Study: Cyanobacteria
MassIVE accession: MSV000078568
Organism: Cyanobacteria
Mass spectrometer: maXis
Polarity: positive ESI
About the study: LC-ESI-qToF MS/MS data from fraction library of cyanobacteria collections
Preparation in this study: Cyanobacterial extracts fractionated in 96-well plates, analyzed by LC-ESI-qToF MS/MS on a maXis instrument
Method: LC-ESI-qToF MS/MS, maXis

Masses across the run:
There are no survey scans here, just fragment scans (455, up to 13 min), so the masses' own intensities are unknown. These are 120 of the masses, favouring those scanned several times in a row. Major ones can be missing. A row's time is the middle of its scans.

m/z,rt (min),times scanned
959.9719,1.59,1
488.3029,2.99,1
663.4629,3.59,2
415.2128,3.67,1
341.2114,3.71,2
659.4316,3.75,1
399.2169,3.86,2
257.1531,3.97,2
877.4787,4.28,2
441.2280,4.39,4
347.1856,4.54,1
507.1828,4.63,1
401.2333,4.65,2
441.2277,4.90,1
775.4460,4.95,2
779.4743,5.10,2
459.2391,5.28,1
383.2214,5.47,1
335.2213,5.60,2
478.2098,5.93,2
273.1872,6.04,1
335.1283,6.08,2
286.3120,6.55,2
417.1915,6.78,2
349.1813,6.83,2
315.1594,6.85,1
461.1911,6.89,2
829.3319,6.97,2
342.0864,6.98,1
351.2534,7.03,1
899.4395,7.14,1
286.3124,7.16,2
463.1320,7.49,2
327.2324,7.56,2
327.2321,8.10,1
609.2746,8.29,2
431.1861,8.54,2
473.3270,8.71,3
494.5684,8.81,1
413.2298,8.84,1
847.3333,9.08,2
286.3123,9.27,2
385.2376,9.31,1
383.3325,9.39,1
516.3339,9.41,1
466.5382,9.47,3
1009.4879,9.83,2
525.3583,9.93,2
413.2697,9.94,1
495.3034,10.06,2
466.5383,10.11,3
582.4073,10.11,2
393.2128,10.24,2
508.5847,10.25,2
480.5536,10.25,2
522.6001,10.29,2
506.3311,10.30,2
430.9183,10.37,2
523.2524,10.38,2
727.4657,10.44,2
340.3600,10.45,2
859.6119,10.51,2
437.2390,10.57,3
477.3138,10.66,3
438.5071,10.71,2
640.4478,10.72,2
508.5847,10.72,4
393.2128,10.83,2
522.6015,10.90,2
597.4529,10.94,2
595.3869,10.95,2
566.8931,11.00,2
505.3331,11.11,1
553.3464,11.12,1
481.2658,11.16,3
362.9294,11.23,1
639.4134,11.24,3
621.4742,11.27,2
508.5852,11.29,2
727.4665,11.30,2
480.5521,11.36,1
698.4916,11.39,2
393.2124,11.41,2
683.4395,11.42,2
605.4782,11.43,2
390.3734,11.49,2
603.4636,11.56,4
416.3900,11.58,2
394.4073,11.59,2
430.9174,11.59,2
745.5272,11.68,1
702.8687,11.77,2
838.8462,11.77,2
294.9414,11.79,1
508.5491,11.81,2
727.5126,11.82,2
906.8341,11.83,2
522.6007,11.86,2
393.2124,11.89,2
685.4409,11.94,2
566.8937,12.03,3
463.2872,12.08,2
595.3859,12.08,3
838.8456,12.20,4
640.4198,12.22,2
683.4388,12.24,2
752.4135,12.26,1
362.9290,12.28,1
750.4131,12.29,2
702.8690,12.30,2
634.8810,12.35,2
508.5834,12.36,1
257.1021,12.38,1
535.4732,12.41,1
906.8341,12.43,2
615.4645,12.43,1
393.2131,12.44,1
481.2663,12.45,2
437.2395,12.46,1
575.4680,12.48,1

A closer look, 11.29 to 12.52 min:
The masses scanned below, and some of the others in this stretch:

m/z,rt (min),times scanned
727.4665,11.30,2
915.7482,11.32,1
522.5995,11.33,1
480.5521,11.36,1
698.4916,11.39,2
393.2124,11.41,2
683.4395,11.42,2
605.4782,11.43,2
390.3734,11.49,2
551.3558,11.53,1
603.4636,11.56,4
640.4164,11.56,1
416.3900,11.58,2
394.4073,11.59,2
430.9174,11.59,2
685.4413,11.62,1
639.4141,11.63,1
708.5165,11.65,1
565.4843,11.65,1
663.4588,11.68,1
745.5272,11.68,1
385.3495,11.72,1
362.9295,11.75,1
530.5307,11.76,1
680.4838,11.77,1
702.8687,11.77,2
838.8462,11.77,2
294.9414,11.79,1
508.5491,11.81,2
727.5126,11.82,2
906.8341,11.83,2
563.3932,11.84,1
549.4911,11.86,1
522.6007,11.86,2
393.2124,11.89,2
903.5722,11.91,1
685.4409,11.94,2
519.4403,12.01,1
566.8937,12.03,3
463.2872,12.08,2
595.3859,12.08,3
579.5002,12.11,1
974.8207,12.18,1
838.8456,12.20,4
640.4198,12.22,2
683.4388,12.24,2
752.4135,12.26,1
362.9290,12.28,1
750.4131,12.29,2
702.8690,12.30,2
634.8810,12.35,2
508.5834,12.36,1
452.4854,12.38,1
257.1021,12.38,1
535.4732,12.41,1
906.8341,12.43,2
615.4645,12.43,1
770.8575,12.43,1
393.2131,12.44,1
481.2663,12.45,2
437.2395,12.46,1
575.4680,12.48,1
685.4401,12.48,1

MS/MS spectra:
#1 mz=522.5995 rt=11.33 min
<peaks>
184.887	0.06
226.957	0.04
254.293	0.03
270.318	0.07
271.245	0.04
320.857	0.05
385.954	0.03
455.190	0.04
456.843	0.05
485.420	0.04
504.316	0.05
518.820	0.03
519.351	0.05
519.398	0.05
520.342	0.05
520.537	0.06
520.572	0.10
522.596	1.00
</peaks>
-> Ion formula probably C36H76N+. A better scan would help confirm this.

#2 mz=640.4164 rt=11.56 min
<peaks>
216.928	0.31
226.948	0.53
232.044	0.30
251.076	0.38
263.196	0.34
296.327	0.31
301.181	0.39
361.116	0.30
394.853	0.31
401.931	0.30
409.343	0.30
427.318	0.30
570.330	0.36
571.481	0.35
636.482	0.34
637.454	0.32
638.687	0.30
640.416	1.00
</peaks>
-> Ion formula probably C33H60NaO10+. What was isolated is the M+1 isotope of that ion.

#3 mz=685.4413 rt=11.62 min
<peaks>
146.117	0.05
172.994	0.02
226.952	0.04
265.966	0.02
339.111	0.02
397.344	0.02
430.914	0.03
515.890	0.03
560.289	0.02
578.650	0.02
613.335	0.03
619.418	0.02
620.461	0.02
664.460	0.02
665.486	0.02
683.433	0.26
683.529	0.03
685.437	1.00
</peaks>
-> The ion is C42H63NaO4P+. Another ion of the same compound would help confirm this.

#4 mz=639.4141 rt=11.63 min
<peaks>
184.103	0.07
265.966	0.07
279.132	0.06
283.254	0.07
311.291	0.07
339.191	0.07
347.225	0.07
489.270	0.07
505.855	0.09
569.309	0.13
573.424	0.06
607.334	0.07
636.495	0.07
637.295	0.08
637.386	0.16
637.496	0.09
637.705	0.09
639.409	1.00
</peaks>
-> Ion formula probably C33H60NaO10+. A better scan would help confirm this.

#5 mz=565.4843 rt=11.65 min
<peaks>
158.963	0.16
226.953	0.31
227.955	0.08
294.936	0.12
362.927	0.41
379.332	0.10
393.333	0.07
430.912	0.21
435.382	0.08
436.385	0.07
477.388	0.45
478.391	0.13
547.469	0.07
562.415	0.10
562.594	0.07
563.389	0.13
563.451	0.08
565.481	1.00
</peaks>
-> Ion formula probably C35H65O5+. A better scan would help confirm this. Much of the strong signal is not assigned to this ion.

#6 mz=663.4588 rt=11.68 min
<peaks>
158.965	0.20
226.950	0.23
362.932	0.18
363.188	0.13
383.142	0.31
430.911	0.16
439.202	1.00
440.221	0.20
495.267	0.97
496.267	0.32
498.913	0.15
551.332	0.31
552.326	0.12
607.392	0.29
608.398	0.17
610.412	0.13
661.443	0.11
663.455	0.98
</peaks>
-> Ion formula probably C42H64O4P+.
Peak assignments:
  383.142 C22H24O4P+
  439.202 C26H32O4P+
  495.267 C30H40O4P+
  551.332 C34H48O4P+
  607.392 C38H56O4P+
  663.455 C42H64O4P+ precursor
Structure candidates for C42H63O4P [M+H]+, most likely first:
  0.18 Tris(2,4-di-tert-butylphenyl)phosphate, CC(C)(C)c1ccc(OP(=O)(Oc2ccc(C(C)(C)C)cc2C(C)(C)C)Oc2ccc(C(C)(C)C)cc2C(C)(C)C)c(C(C)(C)C)c1
  0.06 tris(2,6-ditert-butylphenyl) phosphate, CC(C)(C)c1cccc(C(C)(C)C)c1OP(=O)(Oc1c(C(C)(C)C)cccc1C(C)(C)C)Oc1c(C(C)(C)C)cccc1C(C)(C)C
  0.04 tris(2,5-ditert-butylphenyl) phosphate, CC(C)(C)c1ccc(C(C)(C)C)c(OP(=O)(Oc2cc(C(C)(C)C)ccc2C(C)(C)C)Oc2cc(C(C)(C)C)ccc2C(C)(C)C)c1
  0.72 not listed

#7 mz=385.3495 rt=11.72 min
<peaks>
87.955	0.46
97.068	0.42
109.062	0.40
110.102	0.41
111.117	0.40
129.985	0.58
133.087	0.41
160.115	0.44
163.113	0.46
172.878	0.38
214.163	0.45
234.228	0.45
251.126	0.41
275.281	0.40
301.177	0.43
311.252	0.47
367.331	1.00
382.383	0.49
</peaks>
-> Ion formula probably C27H45O+. A better scan would help confirm this.

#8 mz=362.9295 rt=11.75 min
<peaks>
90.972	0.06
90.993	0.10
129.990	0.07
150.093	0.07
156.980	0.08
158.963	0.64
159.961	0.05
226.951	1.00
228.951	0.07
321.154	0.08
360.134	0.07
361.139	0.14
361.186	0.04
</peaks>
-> Likely salt cluster ion.

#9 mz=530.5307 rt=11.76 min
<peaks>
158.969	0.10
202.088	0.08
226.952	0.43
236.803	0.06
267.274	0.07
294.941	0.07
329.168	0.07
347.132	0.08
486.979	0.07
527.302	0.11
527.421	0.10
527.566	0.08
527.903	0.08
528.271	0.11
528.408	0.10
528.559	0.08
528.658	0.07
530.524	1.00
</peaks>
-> Ion formula probably C34H69NNaO+. Another ion of the same compound would help confirm this.

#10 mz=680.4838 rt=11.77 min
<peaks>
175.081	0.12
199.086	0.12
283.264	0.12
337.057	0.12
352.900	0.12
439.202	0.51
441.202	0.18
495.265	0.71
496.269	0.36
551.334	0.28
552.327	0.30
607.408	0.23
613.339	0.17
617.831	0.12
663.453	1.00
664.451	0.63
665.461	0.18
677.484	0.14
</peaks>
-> Ion formula probably C42H67NO4P+. A better scan would help confirm this.
Peak assignments:
  439.202 C26H32O4P+
  495.265 C30H40O4P+
  551.334 C34H48O4P+
  552.327 C33H47NO4P+
  663.453 C42H64O4P+
  664.451 C41H63NO4P+

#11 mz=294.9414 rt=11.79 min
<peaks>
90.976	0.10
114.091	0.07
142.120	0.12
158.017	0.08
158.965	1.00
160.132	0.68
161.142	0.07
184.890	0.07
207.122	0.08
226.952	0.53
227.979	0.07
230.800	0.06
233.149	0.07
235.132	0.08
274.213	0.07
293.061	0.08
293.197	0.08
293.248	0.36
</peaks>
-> Likely salt cluster ion.

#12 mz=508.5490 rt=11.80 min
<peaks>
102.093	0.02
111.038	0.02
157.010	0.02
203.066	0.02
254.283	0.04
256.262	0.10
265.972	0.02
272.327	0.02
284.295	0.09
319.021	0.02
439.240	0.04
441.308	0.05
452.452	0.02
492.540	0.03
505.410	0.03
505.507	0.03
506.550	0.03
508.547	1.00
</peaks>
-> Ion formula probably C34H70NO+. A better scan would help confirm this.

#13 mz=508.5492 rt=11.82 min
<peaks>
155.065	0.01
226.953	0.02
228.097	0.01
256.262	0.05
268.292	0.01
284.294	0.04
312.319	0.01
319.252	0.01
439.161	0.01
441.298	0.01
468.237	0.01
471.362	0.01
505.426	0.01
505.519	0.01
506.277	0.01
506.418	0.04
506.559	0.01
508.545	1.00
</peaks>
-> Ion formula probably C34H70NO+. A better scan would help confirm this.

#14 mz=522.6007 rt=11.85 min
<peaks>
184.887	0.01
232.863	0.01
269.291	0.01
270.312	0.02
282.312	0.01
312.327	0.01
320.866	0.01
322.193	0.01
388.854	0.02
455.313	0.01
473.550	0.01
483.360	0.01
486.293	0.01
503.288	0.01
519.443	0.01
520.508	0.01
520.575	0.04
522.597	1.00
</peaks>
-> Ion formula probably C36H76N+. A better scan would help confirm this.

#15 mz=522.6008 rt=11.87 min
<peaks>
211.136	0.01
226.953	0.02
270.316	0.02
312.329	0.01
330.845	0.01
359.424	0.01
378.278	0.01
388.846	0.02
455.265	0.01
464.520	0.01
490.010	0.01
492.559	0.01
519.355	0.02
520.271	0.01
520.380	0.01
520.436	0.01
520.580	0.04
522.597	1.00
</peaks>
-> Ion formula probably C36H76N+. A better scan would help confirm this.

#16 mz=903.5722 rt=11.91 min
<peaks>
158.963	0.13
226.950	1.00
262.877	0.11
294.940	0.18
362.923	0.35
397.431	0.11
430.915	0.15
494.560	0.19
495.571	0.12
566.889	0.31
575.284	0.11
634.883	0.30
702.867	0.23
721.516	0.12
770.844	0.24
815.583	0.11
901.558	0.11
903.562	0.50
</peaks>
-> Ion formula probably C55H75N4O7+. A better scan would help confirm this. Much of the strong signal is not assigned to this ion.

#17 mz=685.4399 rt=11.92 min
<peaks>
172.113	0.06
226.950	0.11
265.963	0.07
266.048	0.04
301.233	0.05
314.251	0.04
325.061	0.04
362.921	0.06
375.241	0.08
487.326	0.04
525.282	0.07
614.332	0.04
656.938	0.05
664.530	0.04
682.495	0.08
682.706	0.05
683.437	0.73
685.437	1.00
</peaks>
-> The ion is C42H63NaO4P+. Another ion of the same compound would help confirm this.

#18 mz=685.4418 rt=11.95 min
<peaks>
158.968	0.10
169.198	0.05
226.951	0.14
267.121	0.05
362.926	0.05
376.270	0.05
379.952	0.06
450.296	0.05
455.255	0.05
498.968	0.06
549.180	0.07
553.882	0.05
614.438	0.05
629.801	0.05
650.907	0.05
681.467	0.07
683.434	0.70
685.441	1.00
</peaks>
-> Ion formula probably C42H63NaO4P+. Another ion of the same compound would help confirm this.

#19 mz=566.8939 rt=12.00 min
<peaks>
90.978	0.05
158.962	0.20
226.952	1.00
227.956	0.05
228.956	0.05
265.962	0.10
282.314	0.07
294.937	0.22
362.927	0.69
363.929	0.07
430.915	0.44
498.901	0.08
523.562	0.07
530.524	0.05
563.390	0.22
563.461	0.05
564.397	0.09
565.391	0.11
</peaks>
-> Likely inorganic or metal-containing ion.

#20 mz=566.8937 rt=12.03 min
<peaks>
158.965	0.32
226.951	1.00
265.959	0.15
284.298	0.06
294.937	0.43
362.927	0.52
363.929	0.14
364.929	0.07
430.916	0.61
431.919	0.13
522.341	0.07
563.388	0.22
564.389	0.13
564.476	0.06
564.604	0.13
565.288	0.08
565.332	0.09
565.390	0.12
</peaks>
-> Likely inorganic or metal-containing ion. A better scan would help confirm this.

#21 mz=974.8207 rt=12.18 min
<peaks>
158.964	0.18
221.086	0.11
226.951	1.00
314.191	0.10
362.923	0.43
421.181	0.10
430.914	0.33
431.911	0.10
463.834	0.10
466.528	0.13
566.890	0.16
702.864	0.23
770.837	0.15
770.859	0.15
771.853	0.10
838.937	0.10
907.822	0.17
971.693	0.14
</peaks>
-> Ion formula probably C63H108NO6+. Much of the strong signal is not assigned to this ion.

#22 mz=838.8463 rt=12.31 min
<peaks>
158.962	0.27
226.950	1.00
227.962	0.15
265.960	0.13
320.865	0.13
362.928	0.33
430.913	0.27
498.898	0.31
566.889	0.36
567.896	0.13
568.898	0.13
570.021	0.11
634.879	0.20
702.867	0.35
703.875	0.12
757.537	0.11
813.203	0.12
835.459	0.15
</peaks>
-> Probably not a sample metabolite as such: salt cluster ion, C12H8O20F6Na11+. A better scan would help confirm this.

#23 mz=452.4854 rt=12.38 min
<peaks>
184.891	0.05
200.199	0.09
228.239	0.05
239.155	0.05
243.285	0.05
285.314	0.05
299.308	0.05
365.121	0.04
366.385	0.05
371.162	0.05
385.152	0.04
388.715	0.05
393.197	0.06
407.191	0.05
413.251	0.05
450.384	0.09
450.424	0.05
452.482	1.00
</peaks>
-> Ion formula probably C30H62NO+. A better scan would help confirm this.

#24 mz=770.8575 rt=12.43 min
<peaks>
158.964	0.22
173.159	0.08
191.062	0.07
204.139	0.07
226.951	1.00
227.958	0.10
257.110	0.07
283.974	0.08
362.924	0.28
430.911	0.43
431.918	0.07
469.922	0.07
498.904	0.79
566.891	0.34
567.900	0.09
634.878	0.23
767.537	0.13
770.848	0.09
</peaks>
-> Probably not a sample metabolite as such: salt cluster ion, C11H7O18F6Na10+.

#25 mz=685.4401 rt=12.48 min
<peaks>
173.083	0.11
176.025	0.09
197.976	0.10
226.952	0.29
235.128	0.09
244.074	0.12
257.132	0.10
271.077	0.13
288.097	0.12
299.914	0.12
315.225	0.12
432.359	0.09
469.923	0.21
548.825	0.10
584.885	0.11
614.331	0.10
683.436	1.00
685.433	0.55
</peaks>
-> Ion formula probably C42H63NaO4P+. Another ion of the same compound would help confirm this. Much of the strong signal is not assigned to this ion.

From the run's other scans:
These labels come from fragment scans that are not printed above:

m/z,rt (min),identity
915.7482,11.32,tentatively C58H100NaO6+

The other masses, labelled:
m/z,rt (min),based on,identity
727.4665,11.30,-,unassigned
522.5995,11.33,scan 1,tentatively C36H76N+
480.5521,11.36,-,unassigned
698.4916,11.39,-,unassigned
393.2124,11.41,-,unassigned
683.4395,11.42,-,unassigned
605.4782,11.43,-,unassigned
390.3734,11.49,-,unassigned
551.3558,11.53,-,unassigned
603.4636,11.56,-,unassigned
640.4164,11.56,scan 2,perhaps an isotope peak of C33H60NaO10+
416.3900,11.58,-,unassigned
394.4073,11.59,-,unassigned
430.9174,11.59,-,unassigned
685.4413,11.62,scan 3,probably C42H63NaO4P+
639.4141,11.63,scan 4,tentatively C33H60NaO10+
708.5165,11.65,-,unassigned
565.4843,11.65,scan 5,tentatively C35H65O5+ (the spectrum may be mixed)
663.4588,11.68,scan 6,tentatively C42H64O4P+
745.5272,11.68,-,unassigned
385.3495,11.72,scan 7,tentatively C27H45O+
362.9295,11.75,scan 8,probably a salt cluster ion
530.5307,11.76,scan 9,tentatively C34H69NNaO+
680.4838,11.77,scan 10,tentatively C42H67NO4P+
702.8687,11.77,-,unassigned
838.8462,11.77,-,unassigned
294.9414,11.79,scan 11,probably a salt cluster ion
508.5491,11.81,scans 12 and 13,tentatively C34H70NO+
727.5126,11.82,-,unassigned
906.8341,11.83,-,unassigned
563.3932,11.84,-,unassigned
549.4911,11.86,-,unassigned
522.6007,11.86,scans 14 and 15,tentatively C36H76N+
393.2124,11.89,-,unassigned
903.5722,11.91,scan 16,tentatively C55H75N4O7+ (the spectrum may be mixed)
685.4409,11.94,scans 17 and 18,probably C42H63NaO4P+
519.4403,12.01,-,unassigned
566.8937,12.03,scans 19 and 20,probably an inorganic or metal-containing ion
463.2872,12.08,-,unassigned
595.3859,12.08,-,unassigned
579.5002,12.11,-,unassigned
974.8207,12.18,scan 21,tentatively C63H108NO6+ (the spectrum may be mixed)
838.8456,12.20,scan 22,probably a salt cluster ion
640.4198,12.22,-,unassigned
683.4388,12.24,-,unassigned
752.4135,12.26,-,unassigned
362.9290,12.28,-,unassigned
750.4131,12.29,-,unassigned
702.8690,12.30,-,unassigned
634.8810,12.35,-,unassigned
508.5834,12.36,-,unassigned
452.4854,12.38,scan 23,tentatively C30H62NO+
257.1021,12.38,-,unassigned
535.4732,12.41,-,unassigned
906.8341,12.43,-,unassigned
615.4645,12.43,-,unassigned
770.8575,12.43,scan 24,probably a salt cluster ion
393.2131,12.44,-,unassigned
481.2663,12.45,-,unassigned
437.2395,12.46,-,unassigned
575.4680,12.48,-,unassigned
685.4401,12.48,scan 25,tentatively C42H63NaO4P+ (the spectrum may be mixed)